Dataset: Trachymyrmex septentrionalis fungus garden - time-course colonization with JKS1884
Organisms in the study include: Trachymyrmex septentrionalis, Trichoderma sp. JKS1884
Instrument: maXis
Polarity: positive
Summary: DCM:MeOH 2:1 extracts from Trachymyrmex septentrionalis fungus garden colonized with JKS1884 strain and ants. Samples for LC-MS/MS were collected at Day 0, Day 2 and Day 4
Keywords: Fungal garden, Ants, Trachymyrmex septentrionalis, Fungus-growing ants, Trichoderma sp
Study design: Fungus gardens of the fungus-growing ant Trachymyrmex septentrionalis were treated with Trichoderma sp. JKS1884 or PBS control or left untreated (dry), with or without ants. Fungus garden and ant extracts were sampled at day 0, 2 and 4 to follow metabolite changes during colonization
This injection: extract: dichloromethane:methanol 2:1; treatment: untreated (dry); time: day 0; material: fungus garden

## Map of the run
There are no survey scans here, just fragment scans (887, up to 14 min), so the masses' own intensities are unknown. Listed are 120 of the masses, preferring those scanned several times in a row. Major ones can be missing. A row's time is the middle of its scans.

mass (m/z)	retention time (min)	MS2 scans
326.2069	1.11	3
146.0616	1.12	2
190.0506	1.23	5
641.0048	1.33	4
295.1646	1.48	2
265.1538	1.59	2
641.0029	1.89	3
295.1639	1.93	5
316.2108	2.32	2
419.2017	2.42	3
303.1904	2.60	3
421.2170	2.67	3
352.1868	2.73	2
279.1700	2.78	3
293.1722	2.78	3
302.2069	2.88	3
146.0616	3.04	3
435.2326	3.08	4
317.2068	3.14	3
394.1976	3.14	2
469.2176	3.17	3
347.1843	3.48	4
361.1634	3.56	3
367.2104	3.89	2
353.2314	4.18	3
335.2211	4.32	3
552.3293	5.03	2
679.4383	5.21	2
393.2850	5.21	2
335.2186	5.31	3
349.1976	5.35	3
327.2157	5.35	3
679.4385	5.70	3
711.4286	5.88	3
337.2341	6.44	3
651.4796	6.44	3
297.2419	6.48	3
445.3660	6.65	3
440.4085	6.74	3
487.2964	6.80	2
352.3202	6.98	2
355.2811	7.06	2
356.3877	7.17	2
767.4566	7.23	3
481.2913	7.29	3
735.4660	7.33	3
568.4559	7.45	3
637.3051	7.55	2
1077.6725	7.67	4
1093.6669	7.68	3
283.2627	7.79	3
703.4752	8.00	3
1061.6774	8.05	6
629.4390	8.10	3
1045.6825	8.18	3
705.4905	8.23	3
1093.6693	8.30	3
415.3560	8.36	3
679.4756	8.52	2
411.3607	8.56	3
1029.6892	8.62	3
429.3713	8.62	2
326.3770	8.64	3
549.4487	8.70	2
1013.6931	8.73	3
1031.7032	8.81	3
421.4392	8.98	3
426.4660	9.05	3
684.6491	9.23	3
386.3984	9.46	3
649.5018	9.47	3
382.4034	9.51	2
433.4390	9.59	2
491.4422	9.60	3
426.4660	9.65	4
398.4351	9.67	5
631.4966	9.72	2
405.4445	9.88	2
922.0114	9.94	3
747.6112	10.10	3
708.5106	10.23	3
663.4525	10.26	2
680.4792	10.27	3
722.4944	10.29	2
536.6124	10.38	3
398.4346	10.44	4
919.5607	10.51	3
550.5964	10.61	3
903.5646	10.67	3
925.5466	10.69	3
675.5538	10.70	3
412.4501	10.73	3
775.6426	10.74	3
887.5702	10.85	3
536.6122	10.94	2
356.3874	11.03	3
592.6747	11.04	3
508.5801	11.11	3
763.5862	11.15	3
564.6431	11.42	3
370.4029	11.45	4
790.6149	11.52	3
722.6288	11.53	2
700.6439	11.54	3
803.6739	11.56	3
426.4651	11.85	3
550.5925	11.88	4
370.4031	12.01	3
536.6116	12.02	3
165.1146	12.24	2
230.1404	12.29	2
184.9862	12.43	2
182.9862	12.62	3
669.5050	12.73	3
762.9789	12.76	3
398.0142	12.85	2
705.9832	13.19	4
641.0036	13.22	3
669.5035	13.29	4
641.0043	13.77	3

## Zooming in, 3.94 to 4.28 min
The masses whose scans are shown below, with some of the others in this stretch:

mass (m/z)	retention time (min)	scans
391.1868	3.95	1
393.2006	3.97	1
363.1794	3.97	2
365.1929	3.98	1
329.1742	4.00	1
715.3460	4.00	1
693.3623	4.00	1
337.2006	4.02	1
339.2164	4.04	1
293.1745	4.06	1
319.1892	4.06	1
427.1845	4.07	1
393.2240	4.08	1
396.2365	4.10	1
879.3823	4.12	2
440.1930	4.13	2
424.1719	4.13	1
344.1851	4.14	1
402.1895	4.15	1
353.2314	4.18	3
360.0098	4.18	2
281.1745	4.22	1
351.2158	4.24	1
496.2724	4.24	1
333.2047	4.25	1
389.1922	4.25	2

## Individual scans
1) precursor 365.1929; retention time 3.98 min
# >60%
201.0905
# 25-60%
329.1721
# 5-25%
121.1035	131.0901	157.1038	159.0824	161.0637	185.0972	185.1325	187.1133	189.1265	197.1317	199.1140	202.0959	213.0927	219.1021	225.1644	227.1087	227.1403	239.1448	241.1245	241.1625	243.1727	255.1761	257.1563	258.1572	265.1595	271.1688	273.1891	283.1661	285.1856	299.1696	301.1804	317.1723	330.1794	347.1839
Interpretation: Best ion formula, uncertain: C20H29O6+. This spectrum alone may not be enough to confirm it.

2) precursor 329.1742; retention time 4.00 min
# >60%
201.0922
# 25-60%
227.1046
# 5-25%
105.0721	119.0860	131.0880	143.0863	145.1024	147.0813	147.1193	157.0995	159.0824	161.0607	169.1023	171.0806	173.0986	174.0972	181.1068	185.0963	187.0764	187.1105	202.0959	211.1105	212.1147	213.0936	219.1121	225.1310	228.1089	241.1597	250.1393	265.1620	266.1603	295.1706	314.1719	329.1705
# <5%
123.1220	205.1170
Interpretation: Likely formula C20H24O4 ([M+H]+, ion C20H25O4+). (p = 0.72).
Assigned peaks: 119.0860 C9H11+; 143.0863 C11H11+; 145.1024 C11H13+; 147.0813 C10H11O+; 161.0607 C10H9O2+; 169.1023 C13H13+; 171.0806 C12H11O+; 185.0963 C13H13O+; 187.0764 C12H11O2+; 201.0922 C13H13O2+; 213.0936 C14H13O2+; 241.1597 C17H21O+ (loss of C3H4O3)

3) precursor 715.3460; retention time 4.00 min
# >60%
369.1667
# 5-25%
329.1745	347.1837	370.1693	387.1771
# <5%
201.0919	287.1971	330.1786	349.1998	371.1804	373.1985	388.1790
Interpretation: Best ion formula, uncertain: C40H52NaO10+. (p = 0.81).
Assigned peaks: 347.1837 C18H28NaO5+; 387.1771 C29H23O+

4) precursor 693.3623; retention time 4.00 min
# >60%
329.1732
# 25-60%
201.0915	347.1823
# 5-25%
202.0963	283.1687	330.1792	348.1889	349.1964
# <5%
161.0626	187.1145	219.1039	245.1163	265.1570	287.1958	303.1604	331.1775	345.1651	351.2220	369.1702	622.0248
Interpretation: Best ion formula, uncertain: C40H53O10+. This ion alone may not settle the call.

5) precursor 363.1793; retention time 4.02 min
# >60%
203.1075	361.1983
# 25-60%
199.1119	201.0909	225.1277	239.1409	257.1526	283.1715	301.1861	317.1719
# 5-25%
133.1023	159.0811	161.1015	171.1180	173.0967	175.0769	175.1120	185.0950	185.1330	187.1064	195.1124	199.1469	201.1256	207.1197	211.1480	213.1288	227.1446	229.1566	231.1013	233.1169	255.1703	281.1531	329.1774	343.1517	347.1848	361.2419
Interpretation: Likely formula C20H26O6 ([M+H]+, ion C20H27O6+).

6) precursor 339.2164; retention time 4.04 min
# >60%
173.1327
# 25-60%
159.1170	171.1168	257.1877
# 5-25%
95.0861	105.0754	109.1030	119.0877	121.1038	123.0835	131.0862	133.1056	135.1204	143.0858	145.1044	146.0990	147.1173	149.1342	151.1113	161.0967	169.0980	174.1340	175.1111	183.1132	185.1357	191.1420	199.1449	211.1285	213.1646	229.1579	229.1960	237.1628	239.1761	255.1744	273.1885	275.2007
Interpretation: Likely formula C19H30O5 ([M+H]+, ion C19H31O5+). (p = 0.92).
Assigned peaks: 95.0861 C7H11+; 131.0862 C10H11+; 143.0858 C11H11+; 147.1173 C11H15+; 149.1342 C11H17+; 159.1170 C12H15+; 161.0967 C11H13O+; 171.1168 C13H15+; 173.1327 C13H17+; 213.1646 C16H21+; 229.1960 C17H25+; 255.1744 C18H23O+; 275.2007 C18H27O2+ (loss of CH2O2 + H2O)

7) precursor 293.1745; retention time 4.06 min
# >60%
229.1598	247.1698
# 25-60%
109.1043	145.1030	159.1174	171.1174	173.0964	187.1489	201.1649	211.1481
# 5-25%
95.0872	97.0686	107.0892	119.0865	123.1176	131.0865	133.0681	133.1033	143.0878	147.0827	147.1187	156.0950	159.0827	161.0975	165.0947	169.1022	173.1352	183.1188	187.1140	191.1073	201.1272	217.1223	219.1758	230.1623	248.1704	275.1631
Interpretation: Likely formula C17H24O4 ([M+H]+, ion C17H25O4+). (p = 0.96).
Ranked candidates for C17H24O4 [M+H]+: Aquilarabietic acid K, CC1(C(=O)O)CCCC2(C)C3CCC(=O)CC3C(=O)CC12 (37%); CC1(C(=O)O)CCCC2(C)C3CCC(=O)C(O)=C3CCC12 (6%); CC1(C(=O)O)CCCC2(C)C1CCC13OC1C(=O)CCC23 (4%); something else (53%)
Assigned peaks: 119.0865 C9H11+; 123.1176 C9H15+; 131.0865 C10H11+; 145.1030 C11H13+; 147.1187 C11H15+; 156.0950 C12H12+•; 159.1174 C12H15+; 161.0975 C11H13O+; 171.1174 C13H15+; 173.0964 C12H13O+; 183.1188 C14H15+; 187.1140 C13H15O+; 187.1489 C14H19+; 191.1073 C12H15O2+; 201.1272 C14H17O+ (loss of C3H8O3); 201.1649 C15H21+ (loss of C2H4O4); 211.1481 C16H19+; 217.1223 C14H17O2+ (loss of C3H8O2); 219.1758 C15H23O+ (loss of C2H2O3); 229.1598 C16H21O+ (loss of CH2O2 + H2O); 247.1698 C16H23O2+ (loss of CH2O2)

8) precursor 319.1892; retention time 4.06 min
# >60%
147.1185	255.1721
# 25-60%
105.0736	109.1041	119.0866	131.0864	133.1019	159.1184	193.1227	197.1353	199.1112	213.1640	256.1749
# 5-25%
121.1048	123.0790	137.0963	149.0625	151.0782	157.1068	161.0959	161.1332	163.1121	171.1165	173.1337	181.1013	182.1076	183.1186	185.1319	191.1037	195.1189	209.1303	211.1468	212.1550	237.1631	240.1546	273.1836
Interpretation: Precursor loses C6H10O4 to 173.1337. Fragments with one fitting formula: 161.1332 C12H17+, 147.1185 C11H15+, 133.1019 C10H13+, 131.0864 C10H11+, 119.0866 C9H11+.

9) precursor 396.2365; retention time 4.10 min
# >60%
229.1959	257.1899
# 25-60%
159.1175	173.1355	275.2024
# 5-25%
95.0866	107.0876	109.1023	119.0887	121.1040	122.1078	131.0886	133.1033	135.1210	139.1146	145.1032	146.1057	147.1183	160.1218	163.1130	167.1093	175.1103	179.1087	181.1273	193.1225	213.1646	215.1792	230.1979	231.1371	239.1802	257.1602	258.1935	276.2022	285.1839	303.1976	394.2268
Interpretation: Best ion formula, uncertain: C21H34NO6+. (p = 0.85).
Assigned peaks: 95.0866 C7H11+; 109.1023 C8H13+; 147.1183 C11H15+; 159.1175 C12H15+; 163.1130 C11H15O+; 179.1087 C11H15O2+; 193.1225 C12H17O2+; 213.1646 C16H21+; 215.1792 C16H23+; 229.1959 C17H25+; 239.1802 C18H23+; 257.1899 C18H25O+; 275.2024 C18H27O2+; 303.1976 C19H27O3+ (loss of C2H7NO3)

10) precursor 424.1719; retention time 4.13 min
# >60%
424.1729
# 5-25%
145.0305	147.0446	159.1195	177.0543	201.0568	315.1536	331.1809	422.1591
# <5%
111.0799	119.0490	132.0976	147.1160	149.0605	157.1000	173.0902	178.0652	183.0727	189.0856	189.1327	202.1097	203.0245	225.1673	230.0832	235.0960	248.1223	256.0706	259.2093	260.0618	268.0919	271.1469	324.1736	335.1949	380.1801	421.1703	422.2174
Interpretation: Best ion formula, uncertain: C22H27NNaO6+. (p = 0.52).
Assigned peaks: 111.0799 C7H11O+; 119.0490 C8H7O+; 147.0446 C9H7O2+; 149.0605 C9H9O2+; 178.0652 C13H8N+; 201.0568 C12H9O3+; 202.1097 C9H16NO4+; 230.0832 C13H12NO3+; 235.0960 C11H16NaO4+; 248.1223 C18H16O+•; 256.0706 C13H13NaO4+•; 324.1736 C21H24O3+•; 331.1809 C19H25NO4+•; 424.1729 precursor

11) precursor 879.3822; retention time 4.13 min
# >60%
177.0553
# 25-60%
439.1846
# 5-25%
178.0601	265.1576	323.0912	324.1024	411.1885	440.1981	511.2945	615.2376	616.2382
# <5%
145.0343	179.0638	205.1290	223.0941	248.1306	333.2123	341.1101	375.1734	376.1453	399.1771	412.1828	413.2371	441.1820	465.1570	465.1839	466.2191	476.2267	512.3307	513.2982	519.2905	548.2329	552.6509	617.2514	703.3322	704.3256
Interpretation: Likely formula C48H54N4O12 ([M+H]+, ion C48H55N4O12+). (p = 0.70).
Assigned peaks: 177.0553 C10H9O3+; 248.1306 C14H18NO3+; 265.1576 C14H21N2O3+; 324.1024 C22H14NO2+; 440.1981 C27H26N3O3+

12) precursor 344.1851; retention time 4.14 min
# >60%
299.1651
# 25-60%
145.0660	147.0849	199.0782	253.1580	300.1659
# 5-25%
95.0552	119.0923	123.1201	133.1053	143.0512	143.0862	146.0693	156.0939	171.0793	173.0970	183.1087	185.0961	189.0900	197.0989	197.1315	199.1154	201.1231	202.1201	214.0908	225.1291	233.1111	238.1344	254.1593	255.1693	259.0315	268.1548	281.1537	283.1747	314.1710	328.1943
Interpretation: Best ion formula, uncertain: C20H26NO4+. A better scan would help confirm this.

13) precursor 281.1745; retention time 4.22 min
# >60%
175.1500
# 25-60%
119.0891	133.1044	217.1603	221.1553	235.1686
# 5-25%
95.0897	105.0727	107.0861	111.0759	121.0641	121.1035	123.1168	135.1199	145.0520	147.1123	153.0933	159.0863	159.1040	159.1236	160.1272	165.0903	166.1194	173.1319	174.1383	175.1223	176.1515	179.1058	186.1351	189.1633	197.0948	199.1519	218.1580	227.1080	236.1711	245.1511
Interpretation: Precursor loses C2H4O2 to 221.1553, CH2O2 + H2O to 217.1603. Fragments with one fitting formula: 123.1168 C9H15+, 107.0861 C8H11+.

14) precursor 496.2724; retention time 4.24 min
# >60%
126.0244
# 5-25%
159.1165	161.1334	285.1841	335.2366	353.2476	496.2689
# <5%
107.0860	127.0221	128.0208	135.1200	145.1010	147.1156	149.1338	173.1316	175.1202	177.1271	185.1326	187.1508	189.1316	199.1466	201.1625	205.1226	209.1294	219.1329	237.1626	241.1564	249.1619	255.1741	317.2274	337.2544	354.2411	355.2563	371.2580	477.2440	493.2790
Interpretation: Best ion formula, uncertain: C26H42NO6S+. This spectrum alone may not be enough to confirm it. Some main peaks are unassigned, so the spectrum may be mixed.

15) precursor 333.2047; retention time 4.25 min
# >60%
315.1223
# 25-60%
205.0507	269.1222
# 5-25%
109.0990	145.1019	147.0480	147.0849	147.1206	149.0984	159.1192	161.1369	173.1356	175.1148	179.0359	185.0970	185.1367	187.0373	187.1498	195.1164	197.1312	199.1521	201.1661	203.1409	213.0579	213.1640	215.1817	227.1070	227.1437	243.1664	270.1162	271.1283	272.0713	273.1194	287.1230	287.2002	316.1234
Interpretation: Likely formula C20H28O4 ([M+H]+, ion C20H29O4+). Some main peaks are unassigned, so the spectrum may be mixed.

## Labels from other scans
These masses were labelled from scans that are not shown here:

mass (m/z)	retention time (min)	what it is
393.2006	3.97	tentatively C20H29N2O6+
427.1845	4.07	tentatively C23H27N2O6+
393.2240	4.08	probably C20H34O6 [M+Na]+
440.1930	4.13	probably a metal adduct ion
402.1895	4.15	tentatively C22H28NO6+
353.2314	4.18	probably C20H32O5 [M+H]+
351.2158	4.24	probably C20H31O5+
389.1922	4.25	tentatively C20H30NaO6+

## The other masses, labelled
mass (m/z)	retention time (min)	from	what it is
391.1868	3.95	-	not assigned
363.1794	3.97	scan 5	probably C20H26O6 [M+H]+
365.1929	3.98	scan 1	tentatively C20H29O6+
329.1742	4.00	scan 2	probably C20H24O4 [M+H]+
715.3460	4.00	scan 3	tentatively C40H52NaO10+
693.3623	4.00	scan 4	tentatively C40H53O10+
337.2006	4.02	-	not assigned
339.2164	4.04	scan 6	probably C19H30O5 [M+H]+
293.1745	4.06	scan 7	probably C17H24O4 [M+H]+
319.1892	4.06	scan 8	not assigned
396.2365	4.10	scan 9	tentatively C21H34NO6+
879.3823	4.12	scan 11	probably C48H54N4O12 [M+H]+
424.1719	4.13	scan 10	tentatively C22H27NNaO6+
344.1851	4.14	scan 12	tentatively C20H26NO4+
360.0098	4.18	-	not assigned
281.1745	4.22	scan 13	not assigned
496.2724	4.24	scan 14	tentatively C26H42NO6S+ (the spectrum may be mixed)
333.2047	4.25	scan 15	probably C20H28O4 [M+H]+ (the spectrum may be mixed)